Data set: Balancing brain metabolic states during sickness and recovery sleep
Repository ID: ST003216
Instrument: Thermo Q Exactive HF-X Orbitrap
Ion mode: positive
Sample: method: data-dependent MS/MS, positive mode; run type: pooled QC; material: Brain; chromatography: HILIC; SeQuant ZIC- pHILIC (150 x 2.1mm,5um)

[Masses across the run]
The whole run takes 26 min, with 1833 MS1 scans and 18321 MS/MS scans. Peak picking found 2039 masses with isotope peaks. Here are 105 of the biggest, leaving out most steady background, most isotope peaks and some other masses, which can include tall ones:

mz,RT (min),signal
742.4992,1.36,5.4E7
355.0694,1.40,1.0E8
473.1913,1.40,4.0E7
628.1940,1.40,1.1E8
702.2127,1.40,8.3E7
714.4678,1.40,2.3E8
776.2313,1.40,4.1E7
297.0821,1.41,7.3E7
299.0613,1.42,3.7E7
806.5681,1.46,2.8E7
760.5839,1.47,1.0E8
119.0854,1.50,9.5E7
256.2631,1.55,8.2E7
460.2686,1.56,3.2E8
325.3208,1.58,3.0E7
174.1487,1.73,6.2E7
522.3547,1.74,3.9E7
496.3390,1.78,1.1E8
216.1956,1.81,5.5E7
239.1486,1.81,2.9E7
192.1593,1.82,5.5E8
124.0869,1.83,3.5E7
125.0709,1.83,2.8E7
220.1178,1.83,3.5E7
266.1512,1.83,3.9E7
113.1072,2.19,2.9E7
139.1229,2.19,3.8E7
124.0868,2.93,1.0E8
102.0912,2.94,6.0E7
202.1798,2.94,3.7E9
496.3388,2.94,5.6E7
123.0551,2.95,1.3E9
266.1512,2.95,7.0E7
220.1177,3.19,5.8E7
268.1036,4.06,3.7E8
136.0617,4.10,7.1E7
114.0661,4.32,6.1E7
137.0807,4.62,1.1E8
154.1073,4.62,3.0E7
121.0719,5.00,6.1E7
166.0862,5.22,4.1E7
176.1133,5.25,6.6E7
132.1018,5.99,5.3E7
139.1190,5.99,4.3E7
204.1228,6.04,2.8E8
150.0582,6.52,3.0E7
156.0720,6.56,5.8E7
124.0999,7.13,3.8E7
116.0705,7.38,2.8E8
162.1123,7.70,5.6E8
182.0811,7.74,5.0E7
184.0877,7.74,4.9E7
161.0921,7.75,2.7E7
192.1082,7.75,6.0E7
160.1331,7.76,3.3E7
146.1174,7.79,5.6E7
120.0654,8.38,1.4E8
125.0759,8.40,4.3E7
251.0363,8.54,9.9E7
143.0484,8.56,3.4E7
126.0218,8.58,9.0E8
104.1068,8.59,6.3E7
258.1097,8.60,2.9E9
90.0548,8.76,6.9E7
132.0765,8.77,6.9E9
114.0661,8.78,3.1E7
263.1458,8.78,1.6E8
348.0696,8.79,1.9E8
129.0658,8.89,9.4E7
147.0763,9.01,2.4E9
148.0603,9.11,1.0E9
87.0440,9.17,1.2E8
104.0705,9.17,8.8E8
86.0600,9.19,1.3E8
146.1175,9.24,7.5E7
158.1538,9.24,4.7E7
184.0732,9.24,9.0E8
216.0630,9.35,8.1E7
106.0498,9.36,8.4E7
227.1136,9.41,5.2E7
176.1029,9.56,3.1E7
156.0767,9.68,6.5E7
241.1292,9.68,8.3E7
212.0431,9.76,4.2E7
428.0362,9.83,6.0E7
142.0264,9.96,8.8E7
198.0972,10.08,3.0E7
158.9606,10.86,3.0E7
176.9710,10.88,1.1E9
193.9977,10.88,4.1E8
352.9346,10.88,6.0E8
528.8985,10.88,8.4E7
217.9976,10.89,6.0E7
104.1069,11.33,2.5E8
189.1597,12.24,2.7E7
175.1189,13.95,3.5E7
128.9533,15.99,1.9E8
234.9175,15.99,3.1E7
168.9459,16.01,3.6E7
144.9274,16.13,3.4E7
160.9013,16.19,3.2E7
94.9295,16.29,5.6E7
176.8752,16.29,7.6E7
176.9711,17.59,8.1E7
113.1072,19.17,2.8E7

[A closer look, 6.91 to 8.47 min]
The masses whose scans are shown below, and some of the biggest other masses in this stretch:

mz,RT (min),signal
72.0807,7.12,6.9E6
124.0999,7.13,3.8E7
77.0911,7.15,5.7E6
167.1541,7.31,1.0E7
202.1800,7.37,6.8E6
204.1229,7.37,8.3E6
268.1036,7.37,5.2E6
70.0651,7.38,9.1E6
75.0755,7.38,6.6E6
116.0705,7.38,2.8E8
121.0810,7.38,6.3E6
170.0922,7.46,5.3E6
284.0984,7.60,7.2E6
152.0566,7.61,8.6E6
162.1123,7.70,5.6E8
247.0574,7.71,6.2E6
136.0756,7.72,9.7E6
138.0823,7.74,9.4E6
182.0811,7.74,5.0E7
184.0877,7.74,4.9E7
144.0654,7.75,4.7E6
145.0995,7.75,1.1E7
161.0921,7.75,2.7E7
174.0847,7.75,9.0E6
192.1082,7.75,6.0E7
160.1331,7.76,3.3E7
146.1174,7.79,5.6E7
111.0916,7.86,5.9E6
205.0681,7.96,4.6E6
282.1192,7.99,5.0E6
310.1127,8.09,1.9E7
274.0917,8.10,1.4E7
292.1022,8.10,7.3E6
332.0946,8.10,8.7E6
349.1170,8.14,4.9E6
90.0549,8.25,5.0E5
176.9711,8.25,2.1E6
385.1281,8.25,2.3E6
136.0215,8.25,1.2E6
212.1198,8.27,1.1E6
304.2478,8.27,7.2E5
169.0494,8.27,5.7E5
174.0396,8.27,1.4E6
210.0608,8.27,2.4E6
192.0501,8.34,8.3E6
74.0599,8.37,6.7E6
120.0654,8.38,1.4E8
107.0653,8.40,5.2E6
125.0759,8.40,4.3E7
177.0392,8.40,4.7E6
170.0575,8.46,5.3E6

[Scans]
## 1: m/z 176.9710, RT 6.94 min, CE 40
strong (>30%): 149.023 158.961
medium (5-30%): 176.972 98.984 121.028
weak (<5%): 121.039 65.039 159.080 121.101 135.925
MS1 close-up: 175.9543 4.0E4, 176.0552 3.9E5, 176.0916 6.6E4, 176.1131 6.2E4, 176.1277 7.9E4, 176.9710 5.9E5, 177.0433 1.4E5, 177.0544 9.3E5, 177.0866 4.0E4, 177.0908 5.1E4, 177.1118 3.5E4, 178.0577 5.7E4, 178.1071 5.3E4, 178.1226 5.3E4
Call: Ion formula probably CH7O6P2+. The call may need more than this one scan. Some main peaks are unassigned, so the spectrum may be mixed. The spectrum may be mixed.

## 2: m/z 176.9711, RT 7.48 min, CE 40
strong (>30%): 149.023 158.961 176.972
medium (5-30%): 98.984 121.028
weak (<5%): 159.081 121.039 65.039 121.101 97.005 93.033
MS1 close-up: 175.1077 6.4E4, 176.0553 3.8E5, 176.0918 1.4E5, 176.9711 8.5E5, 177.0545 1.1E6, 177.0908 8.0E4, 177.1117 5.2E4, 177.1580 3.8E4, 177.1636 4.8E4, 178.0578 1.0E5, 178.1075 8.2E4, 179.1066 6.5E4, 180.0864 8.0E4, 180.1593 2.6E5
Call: Ion formula probably CH7O6P2+. The call may need more than this one scan. The spectrum may be mixed.

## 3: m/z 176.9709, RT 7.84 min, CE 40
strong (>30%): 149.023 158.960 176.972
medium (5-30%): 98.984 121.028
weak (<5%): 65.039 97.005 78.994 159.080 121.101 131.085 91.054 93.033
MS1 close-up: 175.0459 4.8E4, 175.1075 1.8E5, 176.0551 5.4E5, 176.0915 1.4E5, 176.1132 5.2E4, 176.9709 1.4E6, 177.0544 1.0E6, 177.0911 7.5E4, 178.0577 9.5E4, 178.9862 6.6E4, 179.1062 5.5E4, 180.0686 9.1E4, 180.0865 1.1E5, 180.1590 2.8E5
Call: Ion formula probably CH7O6P2+. The call may need more than this one scan.

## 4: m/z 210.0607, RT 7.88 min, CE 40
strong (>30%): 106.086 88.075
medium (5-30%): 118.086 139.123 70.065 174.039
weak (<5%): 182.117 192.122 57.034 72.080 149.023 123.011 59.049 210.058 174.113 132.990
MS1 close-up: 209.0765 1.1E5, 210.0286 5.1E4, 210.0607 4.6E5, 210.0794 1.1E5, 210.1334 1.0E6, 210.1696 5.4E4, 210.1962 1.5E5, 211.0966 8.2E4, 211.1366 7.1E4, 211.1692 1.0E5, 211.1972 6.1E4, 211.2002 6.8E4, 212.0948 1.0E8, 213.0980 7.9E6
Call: Ion formula probably C6H12NO7+. This ion alone may not settle the call. Confidence 0.73. The spectrum may be mixed.
Fragment ions:
  174.039: C6H8NO5+
  88.075: C4H10NO+
  70.065: C4H8N+
  57.034: C3H5O+

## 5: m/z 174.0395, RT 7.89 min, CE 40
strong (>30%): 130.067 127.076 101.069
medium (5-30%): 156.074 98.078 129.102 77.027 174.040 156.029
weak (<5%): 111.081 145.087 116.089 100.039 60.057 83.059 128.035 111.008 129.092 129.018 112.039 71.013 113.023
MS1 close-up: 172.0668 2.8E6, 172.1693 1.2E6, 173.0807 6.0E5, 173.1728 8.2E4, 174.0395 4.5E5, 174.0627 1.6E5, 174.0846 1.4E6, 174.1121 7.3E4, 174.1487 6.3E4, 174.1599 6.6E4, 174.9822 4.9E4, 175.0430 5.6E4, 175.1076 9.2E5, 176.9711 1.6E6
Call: Composition C6H8NO5+; not identified further. A better scan would help confirm this. Some main peaks are unassigned, so the spectrum may be mixed. The spectrum may be mixed.

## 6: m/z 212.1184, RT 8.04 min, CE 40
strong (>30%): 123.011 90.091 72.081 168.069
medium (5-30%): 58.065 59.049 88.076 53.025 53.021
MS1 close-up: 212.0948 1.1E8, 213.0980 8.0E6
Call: Small ions: 72.081 C4H10N+, 58.065 C3H8N+. Formula: undetermined. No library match. The spectrum may be mixed.

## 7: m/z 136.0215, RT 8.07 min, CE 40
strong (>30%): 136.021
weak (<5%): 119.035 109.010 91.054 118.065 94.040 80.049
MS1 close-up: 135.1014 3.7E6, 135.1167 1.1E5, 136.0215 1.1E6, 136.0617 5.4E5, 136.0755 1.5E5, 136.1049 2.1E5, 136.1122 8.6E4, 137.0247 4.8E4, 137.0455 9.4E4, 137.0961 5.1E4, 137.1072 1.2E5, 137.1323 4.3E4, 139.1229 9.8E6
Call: Ion formula probably C7H6NS+.

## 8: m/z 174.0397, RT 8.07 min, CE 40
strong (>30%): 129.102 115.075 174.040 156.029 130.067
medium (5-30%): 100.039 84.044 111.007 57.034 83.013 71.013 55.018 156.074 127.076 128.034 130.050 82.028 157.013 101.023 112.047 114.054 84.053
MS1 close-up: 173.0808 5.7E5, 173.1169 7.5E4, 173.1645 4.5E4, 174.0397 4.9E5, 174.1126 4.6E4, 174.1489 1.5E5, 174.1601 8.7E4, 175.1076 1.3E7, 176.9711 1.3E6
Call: Composition C6H8NO5+; not identified further. Confidence 0.99.
Fragment ions:
  174.040: C6H8NO5+ (precursor)
  157.013: C6H5O5+
  156.029: C6H6NO4+
  130.050: C5H8NO3+
  128.034: C5H6NO3+
  111.007: C5H3O3+
  101.023: C4H5O3+
  100.039: C4H6NO2+
  84.044: C4H6NO+
  83.013: C4H3O2+
  82.028: C4H4NO+
  71.013: C3H3O2+
  57.034: C3H5O+
  55.018: C3H3O+

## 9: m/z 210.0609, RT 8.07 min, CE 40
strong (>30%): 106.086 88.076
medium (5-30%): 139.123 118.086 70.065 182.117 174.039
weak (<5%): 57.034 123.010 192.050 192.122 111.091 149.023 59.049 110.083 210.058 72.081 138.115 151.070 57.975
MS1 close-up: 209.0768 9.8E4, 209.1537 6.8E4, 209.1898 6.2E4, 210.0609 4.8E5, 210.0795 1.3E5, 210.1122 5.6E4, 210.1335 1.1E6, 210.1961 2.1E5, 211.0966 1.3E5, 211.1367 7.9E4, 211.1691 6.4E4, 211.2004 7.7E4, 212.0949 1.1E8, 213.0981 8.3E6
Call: Ion formula probably C6H12NO7+. This ion alone may not settle the call. Confidence 0.79. The spectrum may be mixed.
Fragment ions:
  174.039: C6H8NO5+
  88.076: C4H10NO+
  70.065: C4H8N+
  57.034: C3H5O+

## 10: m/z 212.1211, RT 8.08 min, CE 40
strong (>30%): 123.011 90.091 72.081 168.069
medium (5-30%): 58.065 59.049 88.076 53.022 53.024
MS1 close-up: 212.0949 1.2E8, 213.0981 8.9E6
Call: Small ions: 72.081 C4H10N+, 58.065 C3H8N+. Formula: undetermined. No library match. The spectrum may be mixed.

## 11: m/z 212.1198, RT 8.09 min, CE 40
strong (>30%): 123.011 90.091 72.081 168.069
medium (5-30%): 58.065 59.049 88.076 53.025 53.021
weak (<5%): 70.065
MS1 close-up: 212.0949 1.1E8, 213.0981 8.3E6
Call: Small ions: 72.081 C4H10N+, 58.065 C3H8N+. Formula: undetermined. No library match. The spectrum may be mixed.

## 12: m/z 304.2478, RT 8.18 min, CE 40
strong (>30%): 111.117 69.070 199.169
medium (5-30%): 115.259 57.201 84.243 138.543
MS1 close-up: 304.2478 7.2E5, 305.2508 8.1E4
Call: [M+NH4]+ of C16H30O4; probably 2,2,4-Trimethyl-1,3-pentadienol diisobutyrate, CC(C)C(=O)OCC(C)(C)C(OC(=O)C(C)C)C(C)C or a near isomer. Confidence 0.83. Class: Carboxylic acids and derivatives.
Fragment ions:
  199.169: C12H23O2+
  111.117: C8H15+
  69.070: C5H9+
Candidates for C16H30O4 [M+NH4]+, with the chance of each:
  45% 2,2,4-Trimethyl-1,3-pentadienol diisobutyrate, CC(C)C(=O)OCC(C)(C)C(OC(=O)C(C)C)C(C)C
  55% none of these

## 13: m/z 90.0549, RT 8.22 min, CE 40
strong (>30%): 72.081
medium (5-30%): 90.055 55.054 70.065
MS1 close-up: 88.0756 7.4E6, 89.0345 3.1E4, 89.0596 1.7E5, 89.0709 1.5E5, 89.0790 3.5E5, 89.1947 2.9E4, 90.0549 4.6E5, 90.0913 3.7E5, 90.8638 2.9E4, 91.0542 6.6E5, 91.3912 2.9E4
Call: Composition C3H8NO2+; not identified further. Some main peaks are unassigned, so the spectrum may be mixed.

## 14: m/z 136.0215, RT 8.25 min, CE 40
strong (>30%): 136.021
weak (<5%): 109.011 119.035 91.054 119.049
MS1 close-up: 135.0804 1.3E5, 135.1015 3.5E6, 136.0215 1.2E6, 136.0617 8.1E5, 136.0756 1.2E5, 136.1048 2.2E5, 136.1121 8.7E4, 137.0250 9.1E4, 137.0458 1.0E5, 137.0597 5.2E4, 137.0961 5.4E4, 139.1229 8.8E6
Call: Composition C7H6NS+; not identified further. The spectrum may be mixed.

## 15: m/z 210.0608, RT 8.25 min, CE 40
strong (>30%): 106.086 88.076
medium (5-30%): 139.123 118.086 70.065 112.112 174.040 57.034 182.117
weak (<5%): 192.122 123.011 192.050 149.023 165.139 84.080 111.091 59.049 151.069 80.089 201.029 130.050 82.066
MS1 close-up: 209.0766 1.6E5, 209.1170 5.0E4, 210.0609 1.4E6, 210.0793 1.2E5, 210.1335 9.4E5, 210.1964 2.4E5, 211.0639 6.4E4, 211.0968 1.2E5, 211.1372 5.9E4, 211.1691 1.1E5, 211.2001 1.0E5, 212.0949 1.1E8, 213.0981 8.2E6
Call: Composition C6H12NO7+; not identified further. This ion alone may not settle the call. Confidence 0.93.
Fragment ions:
  174.040: C6H8NO5+
  88.076: C4H10NO+
  70.065: C4H8N+
  57.034: C3H5O+

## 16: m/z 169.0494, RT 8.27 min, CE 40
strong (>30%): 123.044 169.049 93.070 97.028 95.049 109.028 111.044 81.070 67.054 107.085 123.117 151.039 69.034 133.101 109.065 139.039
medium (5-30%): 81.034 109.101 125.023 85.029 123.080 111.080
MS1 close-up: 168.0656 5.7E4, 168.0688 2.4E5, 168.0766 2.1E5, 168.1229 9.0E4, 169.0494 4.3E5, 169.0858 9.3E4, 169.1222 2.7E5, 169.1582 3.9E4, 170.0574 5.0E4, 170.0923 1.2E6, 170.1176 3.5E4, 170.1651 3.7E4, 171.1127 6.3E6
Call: Composition C8H9O4+; not identified further. Confidence 0.99.
Fragment ions:
  169.049: C8H9O4+ (precursor)
  151.039: C8H7O3+
  139.039: C7H7O3+
  125.023: C6H5O3+
  123.044: C7H7O2+
  111.044: C6H7O2+
  109.028: C6H5O2+
  97.028: C5H5O2+
  95.049: C6H7O+
  85.029: C4H5O2+
  81.070: C6H9+
  81.034: C5H5O+
  69.034: C4H5O+
  67.054: C5H7+

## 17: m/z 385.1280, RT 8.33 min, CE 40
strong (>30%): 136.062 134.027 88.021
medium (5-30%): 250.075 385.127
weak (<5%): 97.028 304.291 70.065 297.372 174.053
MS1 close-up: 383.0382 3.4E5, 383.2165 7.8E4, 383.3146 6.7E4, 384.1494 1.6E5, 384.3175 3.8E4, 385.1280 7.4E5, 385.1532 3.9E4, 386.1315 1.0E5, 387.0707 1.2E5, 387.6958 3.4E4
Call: S-adenosylhomocysteine, Nc1ncnc2c1ncn2C1OC(CSCCC(N)C(=O)O)C(O)C1O; C14H20N6O5S, [M+H]+. No standard was run. Confidence 0.91. Class: 5'-deoxyribonucleosides.
Fragment ions:
  385.127: C14H21N6O5S+ (precursor)
  136.062: C5H6N5+ protonated adenine
  134.027: C4H8NO2S+ (piece *SCCC(N)C(=O)O)
  88.021: C3H6NS+
Candidates for C14H20N6O5S [M+H]+, with the chance of each:
  91% S-adenosylhomocysteine, Nc1ncnc2c1ncn2C1OC(CSCCC(N)C(=O)O)C(O)C1O
  9% none of these

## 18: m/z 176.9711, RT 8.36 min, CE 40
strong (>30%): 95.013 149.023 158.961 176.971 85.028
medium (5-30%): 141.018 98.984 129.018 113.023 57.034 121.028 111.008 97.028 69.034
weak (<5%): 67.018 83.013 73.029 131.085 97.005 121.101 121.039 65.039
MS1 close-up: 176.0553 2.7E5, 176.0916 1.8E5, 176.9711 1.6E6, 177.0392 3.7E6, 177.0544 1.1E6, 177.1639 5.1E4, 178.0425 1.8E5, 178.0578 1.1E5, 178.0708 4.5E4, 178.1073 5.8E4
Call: Composition CH7O6P2+; not identified further. A better scan would help confirm this. Some main peaks are unassigned, so the spectrum may be mixed. The spectrum may be mixed.

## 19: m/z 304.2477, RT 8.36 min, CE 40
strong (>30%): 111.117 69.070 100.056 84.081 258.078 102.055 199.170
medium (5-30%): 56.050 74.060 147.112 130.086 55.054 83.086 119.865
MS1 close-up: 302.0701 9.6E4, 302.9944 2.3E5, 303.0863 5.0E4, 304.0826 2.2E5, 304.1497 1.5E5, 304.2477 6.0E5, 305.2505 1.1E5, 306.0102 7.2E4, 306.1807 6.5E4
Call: Composition C16H34NO4+; not identified further. Confidence 0.94. Class: Carboxylic acids and derivatives.
Fragment ions:
  199.170: C12H23O2+
  111.117: C8H15+
  83.086: C6H11+
  69.070: C5H9+
  55.054: C4H7+

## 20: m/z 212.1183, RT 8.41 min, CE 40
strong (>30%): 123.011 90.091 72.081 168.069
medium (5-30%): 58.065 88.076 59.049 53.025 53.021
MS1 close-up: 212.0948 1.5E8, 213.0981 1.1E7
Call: Small ions: 72.081 C4H10N+, 58.065 C3H8N+. Formula: undetermined. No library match. The spectrum may be mixed.

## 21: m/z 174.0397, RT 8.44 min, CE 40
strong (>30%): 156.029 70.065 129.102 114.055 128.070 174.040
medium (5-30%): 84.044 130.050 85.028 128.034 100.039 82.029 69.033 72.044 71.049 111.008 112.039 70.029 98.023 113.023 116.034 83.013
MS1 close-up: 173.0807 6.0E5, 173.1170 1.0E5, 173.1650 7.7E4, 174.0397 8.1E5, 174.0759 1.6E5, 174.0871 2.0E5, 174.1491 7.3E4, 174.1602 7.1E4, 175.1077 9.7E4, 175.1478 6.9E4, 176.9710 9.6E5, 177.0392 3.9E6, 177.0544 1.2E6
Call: Composition C6H8NO5+; not identified further. Confidence 0.99.
Fragment ions:
  174.040: C6H8NO5+ (precursor)
  156.029: C6H6NO4+
  130.050: C5H8NO3+
  128.034: C5H6NO3+
  116.034: C4H6NO3+
  113.023: C5H5O3+
  112.039: C5H6NO2+
  111.008: C5H3O3+
  100.039: C4H6NO2+
  98.023: C4H4NO2+
  85.028: C4H5O2+
  84.044: C4H6NO+
  83.013: C4H3O2+
  82.029: C4H4NO+
  72.044: C3H6NO+
  71.049: C4H7O+
  70.029: C3H4NO+
  69.033: C4H5O+

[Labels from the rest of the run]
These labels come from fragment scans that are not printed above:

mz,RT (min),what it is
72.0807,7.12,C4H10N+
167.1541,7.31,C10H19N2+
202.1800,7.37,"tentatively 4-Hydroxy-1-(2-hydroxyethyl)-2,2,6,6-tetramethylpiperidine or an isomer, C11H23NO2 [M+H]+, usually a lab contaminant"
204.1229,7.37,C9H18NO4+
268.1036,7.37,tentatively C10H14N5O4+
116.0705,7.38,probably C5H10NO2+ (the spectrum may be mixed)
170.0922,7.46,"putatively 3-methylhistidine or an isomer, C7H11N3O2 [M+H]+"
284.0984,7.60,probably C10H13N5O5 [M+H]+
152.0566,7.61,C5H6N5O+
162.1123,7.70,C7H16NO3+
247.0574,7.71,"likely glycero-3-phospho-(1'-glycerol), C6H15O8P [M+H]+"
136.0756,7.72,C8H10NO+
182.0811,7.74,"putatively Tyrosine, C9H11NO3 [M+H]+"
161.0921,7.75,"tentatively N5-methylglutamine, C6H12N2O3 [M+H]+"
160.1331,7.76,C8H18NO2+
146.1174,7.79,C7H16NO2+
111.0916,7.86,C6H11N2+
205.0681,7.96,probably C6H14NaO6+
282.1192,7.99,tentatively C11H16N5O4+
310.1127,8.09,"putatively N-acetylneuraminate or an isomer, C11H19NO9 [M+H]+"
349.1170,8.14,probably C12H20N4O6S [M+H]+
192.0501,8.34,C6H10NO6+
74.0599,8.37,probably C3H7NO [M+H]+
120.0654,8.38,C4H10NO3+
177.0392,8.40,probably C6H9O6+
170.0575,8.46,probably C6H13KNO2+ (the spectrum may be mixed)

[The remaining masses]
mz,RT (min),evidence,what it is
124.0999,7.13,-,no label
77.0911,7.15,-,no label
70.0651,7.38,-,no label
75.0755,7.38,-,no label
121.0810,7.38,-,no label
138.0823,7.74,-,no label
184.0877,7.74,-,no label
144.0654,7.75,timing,probably [M+H-NH3]+ of the molecule that gives 161.0921 (tentatively N5-methylglutamine)
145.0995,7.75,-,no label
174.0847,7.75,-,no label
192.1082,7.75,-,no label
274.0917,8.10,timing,probably [M+H-2H2O]+ of the molecule that gives 310.1127 (putatively N-acetylneuraminate or an isomer)
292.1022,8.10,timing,probably [M+H-H2O]+ of the molecule that gives 310.1127 (putatively N-acetylneuraminate or an isomer)
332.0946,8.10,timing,probably [M+Na]+ of the molecule that gives 310.1127 (putatively N-acetylneuraminate or an isomer)
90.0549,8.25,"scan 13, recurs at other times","probably C3H8NO2+ (the spectrum may be mixed) (perhaps background, or a peak's tail)"
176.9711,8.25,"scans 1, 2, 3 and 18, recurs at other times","tentatively CH7O6P2+ (the spectrum may be mixed) (perhaps background, or a peak's tail)"
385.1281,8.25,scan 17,"S-adenosylhomocysteine, C14H20N6O5S [M+H]+"
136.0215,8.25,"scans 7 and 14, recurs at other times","tentatively C7H6NS+ (perhaps background, or a peak's tail)"
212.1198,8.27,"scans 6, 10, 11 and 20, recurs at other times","no label (perhaps background, or a peak's tail)"
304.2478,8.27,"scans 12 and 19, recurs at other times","likely 2,2,4-Trimethyl-1,3-pentadienol diisobutyrate or an isomer, C16H30O4 [M+NH4]+, usually a lab contaminant (perhaps background, or a peak's tail)"
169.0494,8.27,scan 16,C8H9O4+
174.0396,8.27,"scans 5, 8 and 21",probably C6H8NO5+ (the spectrum may be mixed)
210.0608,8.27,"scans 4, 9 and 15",tentatively C6H12NO7+ (the spectrum may be mixed)
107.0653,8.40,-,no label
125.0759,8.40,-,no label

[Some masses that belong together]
- At 7.75 min, 2 masses probably come from one molecule, tentatively N5-methylglutamine (C6H12N2O3): 161.0921 [M+H]+ and 144.0654 [M+H-NH3]+.
- At 8.09 min, 4 masses probably come from one molecule, putatively N-acetylneuraminate or an isomer (C11H19NO9): 310.1127 [M+H]+, 332.0946 [M+Na]+, 292.1022 [M+H-H2O]+ and 274.0917 [M+H-2H2O]+.